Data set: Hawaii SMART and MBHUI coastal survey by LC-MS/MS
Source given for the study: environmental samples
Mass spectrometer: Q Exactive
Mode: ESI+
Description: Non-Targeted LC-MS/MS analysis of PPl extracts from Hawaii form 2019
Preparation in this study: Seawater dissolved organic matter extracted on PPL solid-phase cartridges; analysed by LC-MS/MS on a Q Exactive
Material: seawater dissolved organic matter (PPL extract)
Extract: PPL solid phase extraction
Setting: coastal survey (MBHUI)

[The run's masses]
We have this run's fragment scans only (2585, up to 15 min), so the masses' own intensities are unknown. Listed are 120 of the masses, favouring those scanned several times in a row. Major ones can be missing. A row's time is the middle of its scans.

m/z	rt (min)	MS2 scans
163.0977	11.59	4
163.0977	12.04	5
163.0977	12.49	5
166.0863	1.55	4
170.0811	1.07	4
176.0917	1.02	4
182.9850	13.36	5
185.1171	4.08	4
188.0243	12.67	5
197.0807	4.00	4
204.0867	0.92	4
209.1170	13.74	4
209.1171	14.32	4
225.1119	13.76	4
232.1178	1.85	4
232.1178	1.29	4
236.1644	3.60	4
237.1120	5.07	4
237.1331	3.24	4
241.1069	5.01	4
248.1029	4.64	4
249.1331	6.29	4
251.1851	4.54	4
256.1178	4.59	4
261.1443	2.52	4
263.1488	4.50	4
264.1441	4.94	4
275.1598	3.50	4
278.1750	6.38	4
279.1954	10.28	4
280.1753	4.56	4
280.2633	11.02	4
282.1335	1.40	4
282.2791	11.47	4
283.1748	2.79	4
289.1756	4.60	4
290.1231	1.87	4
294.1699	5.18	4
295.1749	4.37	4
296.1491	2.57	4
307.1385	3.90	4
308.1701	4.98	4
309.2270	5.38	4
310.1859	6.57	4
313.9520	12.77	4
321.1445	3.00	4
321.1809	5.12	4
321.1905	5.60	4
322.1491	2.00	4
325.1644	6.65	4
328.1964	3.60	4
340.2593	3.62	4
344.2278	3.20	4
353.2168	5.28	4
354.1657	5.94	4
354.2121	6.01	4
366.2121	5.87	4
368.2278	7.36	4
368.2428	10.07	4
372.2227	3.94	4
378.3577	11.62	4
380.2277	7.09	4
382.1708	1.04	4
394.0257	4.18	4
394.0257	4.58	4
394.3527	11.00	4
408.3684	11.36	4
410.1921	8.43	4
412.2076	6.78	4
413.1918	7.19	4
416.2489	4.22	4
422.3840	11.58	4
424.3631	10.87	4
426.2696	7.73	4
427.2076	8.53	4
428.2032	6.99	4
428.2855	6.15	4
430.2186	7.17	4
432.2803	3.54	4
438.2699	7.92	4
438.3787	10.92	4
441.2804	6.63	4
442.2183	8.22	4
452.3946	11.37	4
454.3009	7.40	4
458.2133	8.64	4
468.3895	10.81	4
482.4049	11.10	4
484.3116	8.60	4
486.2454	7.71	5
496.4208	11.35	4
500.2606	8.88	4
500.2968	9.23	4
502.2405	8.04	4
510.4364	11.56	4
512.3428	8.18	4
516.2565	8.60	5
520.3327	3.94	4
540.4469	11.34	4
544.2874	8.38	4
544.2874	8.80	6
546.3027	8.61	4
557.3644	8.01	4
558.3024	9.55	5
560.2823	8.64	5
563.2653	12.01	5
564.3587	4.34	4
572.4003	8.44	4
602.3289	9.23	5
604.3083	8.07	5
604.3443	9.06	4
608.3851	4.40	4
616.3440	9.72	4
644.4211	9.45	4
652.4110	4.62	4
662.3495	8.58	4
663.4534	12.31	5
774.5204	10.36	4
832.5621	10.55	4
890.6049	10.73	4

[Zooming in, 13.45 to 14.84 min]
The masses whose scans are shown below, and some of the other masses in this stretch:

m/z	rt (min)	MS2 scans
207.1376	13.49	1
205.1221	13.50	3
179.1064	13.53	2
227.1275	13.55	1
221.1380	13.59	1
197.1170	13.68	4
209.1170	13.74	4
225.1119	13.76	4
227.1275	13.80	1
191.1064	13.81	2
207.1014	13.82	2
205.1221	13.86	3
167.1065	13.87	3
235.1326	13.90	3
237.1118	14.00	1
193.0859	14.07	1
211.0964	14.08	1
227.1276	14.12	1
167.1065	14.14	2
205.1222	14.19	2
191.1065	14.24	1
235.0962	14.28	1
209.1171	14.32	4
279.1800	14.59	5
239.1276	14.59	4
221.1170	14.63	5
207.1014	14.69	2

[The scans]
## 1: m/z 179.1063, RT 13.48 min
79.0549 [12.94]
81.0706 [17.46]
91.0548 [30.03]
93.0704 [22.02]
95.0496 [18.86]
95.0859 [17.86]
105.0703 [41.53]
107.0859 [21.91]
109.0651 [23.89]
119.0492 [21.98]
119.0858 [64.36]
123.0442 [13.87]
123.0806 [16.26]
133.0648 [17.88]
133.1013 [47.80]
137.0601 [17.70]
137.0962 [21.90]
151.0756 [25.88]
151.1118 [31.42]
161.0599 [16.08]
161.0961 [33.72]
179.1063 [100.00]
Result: Ion formula C11H15O2+; adduct and structure open. (p = 1.00).
Fragment ions: 179.1063: C11H15O2+ precursor | 161.0961: C11H13O+ loss of H2O | 151.1118: C10H15O+ loss of CO | 151.0756: C9H11O2+ loss of C2H4 | 137.0962: C9H13O+ loss of C2H2O | 137.0601: C8H9O2+ loss of C3H6 | 133.1013: C10H13+ loss of CH2O2 | 133.0648: C9H9O+ loss of C2H6O | 123.0806: C8H11O+ loss of C3H4O | 123.0442: C7H7O2+ loss of C4H8 | 119.0858: C9H11+ loss of C2H4O2 | 119.0492: C8H7O+ loss of C3H8O | 109.0651: C7H9O+ loss of C4H6O | 107.0859: C8H11+ loss of C3H4O2 | 105.0703: C8H9+ loss of C3H6O2 | 95.0859: C7H11+ loss of C4H4O2 | 95.0496: C6H7O+ loss of C5H8O | 93.0704: C7H9+ loss of C4H6O2 | 91.0548: C7H7+ loss of C4H8O2 | 81.0706: C6H9+ loss of C5H6O2 | 79.0549: C6H7+ loss of C5H8O2

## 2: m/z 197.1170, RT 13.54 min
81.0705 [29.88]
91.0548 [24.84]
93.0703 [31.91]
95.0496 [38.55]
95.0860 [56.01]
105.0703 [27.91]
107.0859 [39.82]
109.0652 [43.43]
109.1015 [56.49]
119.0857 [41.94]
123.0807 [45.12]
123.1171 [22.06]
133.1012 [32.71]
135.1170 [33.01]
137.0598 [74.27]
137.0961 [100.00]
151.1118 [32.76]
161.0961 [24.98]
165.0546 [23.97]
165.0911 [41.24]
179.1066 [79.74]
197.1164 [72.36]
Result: Level 3: related to the [M+H]+ ion of Methyl jasmonate, CCC=CCC1C(=O)CCC1CC(=O)OC, with -C2H4 (-28.0313 Da). That gives C11H16O3 ([M+H]+). Treat the relationship as a lead only.
Fragment ions: 197.1164: C11H17O3+ precursor | 179.1066: C11H15O2+ loss of H2O | 165.0911: C10H13O2+ loss of CH4O | 161.0961: C11H13O+ loss of 2 H2O | 151.1118: C10H15O+ loss of CH2O2 | 137.0961: C9H13O+ loss of C2H4O2 | 137.0598: C8H9O2+ loss of C3H8O | 133.1012: C10H13+ loss of CH2O2 + H2O | 123.1171: C9H15+ loss of C2H2O3 | 123.0807: C8H11O+ loss of C3H6O2 | 119.0857: C9H11+ loss of C2H6O3 | 109.1015: C8H13+ loss of C3H4O3 | 109.0652: C7H9O+ loss of C4H8O2 | 107.0859: C8H11+ loss of C3H6O3 | 105.0703: C8H9+ loss of C3H8O3 | 95.0860: C7H11+ loss of C4H6O3 | 95.0496: C6H7O+ loss of C5H10O2 | 93.0703: C7H9+ loss of C4H8O3 | 91.0548: C7H7+ loss of C4H10O3 | 81.0705: C6H9+ loss of C5H8O3

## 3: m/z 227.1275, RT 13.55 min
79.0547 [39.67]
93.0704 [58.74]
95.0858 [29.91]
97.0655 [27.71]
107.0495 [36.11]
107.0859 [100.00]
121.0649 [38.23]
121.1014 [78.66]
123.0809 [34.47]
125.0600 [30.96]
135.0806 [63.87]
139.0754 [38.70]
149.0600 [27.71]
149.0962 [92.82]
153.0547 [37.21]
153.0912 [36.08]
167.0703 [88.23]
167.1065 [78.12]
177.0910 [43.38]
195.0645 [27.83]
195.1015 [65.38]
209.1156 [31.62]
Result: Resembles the [M+H]+ spectrum of Methyl jasmonate (CCC=CCC1C(=O)CCC1CC(=O)OC, m/z 225.1485); the precursor differs by +O -CH2. Ion C12H19O4+, neutral C12H18O4. The formula is firmer than the structure.
Fragment ions: 195.1015: C11H15O3+ loss of CH4O | 177.0910: C11H13O2+ | 167.1065: C10H15O2+ loss of C2H4O2 | 167.0703: C9H11O3+ loss of C3H8O | 153.0912: C9H13O2+ loss of C3H6O2 | 153.0547: C8H9O3+ loss of C4H10O | 149.0962: C10H13O+ loss of C2H6O3 | 135.0806: C9H11O+ loss of C3H8O3 | 125.0600: C7H9O2+ loss of C5H10O2 | 123.0809: C8H11O+ loss of C4H8O3 | 121.1014: C9H13+ loss of C3H6O4 | 121.0649: C8H9O+ loss of C4H10O3 | 107.0859: C8H11+ loss of C4H8O4 | 107.0495: C7H7O+ loss of C5H12O3 | 97.0655: C6H9O+ loss of C6H10O3 | 95.0858: C7H11+ loss of C5H8O4 | 93.0704: C7H9+ loss of C5H10O4 | 79.0547: C6H7+ loss of C6H12O4

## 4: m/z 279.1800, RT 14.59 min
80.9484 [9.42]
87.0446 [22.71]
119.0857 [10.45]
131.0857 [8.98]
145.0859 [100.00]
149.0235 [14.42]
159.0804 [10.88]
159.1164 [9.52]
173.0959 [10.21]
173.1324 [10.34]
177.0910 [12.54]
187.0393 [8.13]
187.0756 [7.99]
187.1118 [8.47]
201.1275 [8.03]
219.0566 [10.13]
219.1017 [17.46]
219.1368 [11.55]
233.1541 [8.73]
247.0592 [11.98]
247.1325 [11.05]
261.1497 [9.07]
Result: Best ion formula, uncertain: C13H27O6+. (p = 0.66).
Fragment ions: 177.0910: C11H13O2+ | 159.1164: C12H15+ | 145.0859: C7H13O3+ loss of C6H14O3 | 131.0857: C10H11+ | 119.0857: C9H11+ | 87.0446: C4H7O2+ loss of C9H20O4

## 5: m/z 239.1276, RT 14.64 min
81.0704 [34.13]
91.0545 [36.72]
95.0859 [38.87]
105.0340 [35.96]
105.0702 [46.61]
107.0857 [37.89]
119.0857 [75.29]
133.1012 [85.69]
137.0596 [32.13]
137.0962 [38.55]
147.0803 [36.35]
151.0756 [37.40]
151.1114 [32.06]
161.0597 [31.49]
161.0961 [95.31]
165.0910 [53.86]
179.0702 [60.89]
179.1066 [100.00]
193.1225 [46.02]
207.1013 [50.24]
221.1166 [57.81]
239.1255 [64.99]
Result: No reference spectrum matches. No formula scored well. Losses from the precursor: CH4O to 207.1013, CH2O2 to 193.1225, C2H4O2 to 179.1066, C5H8O4 to 107.0857. Low-mass fragments fit 161.0961 C11H13O+, 137.0962 C9H13O+, 133.1012 C10H13+, 119.0857 C9H11+, 107.0857 C8H11+, 105.0702 C8H9+, 95.0859 C7H11+, 91.0545 C7H7+, 81.0704 C6H9+.

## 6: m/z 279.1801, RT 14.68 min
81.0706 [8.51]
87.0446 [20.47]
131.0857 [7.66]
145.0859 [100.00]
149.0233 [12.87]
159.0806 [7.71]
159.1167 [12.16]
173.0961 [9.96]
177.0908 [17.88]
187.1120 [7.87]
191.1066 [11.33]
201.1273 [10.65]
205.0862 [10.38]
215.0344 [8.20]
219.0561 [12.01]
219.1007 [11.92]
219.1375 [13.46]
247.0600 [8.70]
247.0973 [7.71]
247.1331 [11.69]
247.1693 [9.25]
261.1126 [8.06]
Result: Best ion formula, uncertain: C13H27O6+. (p = 0.66).
Fragment ions: 191.1066: C12H15O2+ | 177.0908: C11H13O2+ | 159.1167: C12H15+ | 145.0859: C7H13O3+ loss of C6H14O3 | 131.0857: C10H11+ | 87.0446: C4H7O2+ loss of C9H20O4 | 81.0706: C6H9+

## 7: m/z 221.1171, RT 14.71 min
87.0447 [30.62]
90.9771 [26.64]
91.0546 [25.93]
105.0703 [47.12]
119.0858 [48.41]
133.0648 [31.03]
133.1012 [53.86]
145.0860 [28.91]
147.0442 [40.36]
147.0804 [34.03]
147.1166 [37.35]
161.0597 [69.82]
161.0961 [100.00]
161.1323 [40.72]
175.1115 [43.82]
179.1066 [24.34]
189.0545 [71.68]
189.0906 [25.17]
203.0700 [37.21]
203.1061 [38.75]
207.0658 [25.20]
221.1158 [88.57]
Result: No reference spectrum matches. No formula scored well. Losses from the precursor: CH4O to 189.0906, CH2O2 to 175.1115, C2H4O2 to 161.0961, C2H2O3 to 147.1166. Low-mass fragments fit 147.0804 C10H11O+, 133.1012 C10H13+, 133.0648 C9H9O+, 119.0858 C9H11+, 105.0703 C8H9+, 91.0546 C7H7+, 87.0447 C4H7O2+.

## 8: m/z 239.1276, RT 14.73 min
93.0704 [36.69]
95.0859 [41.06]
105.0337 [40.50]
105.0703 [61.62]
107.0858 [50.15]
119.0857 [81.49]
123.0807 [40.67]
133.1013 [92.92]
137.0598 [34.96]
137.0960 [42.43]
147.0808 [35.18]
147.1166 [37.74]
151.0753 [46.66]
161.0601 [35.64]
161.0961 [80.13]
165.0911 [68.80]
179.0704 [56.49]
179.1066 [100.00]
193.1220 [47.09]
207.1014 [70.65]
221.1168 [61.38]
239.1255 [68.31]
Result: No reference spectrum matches. No formula scored well. Losses from the precursor: H2O to 221.1168, CH4O to 207.1014, C2H4O2 to 179.1066, C5H8O4 to 107.0858. Low-mass fragments fit 133.1013 C10H13+, 123.0807 C8H11O+, 119.0857 C9H11+, 107.0858 C8H11+, 105.0703 C8H9+, 95.0859 C7H11+, 93.0704 C7H9+.

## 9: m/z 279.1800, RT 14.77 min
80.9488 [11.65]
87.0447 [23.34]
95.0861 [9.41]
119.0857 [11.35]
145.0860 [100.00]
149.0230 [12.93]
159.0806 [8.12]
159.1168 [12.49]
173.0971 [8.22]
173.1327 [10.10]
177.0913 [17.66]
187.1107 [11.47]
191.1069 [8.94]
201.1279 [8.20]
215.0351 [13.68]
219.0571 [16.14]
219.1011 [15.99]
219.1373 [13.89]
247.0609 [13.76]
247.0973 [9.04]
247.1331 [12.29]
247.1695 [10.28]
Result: Best ion formula, uncertain: C13H27O6+. (p = 0.66).
Fragment ions: 191.1069: C12H15O2+ | 177.0913: C11H13O2+ | 159.1168: C12H15+ | 145.0860: C7H13O3+ loss of C6H14O3 | 119.0857: C9H11+ | 95.0861: C7H11+ | 87.0447: C4H7O2+ loss of C9H20O4

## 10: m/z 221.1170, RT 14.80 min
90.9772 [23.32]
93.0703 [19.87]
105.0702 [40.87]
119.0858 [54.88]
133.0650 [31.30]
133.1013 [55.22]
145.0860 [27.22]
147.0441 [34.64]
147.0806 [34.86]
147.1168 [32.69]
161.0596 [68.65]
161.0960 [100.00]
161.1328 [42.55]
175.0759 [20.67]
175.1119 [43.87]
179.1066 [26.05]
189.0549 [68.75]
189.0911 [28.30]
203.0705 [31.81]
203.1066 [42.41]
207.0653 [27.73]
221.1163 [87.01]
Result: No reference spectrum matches. No formula scored well. Losses from the precursor: H2O to 203.1066, CH2O2 to 175.1119, C2H4O2 to 161.0960, C2H2O3 to 147.1168. Low-mass fragments fit 161.1328 C12H17+, 147.0806 C10H11O+, 133.1013 C10H13+, 133.0650 C9H9O+, 119.0858 C9H11+, 105.0702 C8H9+, 93.0703 C7H9+.

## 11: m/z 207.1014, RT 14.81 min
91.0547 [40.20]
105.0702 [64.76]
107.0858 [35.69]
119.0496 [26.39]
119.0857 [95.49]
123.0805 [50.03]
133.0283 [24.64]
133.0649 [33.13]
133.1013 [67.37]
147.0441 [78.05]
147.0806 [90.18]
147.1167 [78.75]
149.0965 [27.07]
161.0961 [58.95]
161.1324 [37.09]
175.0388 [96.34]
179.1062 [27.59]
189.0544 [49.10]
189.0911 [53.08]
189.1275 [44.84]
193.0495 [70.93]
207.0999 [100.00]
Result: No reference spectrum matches. No formula scored well. Losses from the precursor: H2O to 189.0911, CH2O2 to 161.0961, C2H4O2 to 147.0806, C2H2O3 to 133.1013. Low-mass fragments fit 149.0965 C10H13O+, 147.0806 C10H11O+, 133.1013 C10H13+, 133.0649 C9H9O+, 123.0805 C8H11O+, 119.0857 C9H11+, 107.0858 C8H11+, 105.0702 C8H9+, 91.0547 C7H7+.

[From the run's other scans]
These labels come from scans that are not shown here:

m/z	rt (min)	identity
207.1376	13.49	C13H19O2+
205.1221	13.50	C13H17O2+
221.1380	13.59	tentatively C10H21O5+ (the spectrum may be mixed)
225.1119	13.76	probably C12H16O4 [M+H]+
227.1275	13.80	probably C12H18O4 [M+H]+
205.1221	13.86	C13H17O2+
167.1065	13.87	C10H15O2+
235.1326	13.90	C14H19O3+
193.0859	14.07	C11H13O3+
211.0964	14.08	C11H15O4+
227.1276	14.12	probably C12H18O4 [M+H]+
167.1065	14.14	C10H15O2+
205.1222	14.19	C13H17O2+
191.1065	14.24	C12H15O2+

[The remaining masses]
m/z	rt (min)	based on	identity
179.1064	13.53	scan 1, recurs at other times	C11H15O2+ (perhaps background, or a peak's tail)
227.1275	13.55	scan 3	probably C12H18O4 [M+H]+
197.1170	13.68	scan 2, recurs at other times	probably C11H16O3 [M+H]+ (perhaps background, or a peak's tail)
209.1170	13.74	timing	probably [M+H-H2O]+ of the molecule that gives 227.1275 (C12H18O4)
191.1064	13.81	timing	probably [M+H-2H2O]+ of the molecule that gives 227.1275 (C12H18O4)
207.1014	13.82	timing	probably [M+H-H2O]+ of the molecule that gives 225.1119 (C12H16O4)
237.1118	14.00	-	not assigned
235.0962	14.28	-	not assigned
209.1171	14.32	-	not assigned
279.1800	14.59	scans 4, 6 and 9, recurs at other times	tentatively C13H27O6+ (perhaps background, or a peak's tail)
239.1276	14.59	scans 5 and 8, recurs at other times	not assigned (perhaps background, or a peak's tail)
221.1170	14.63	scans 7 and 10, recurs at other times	not assigned (perhaps background, or a peak's tail)
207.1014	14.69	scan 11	not assigned

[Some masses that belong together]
- At 13.76 min, 2 masses probably come from one molecule, C12H16O4: 225.1119 [M+H]+ and 207.1014 [M+H-H2O]+.
- At 13.80 min, 3 masses probably come from one molecule, C12H18O4: 227.1275 [M+H]+, 209.1170 [M+H-H2O]+ and 191.1064 [M+H-2H2O]+.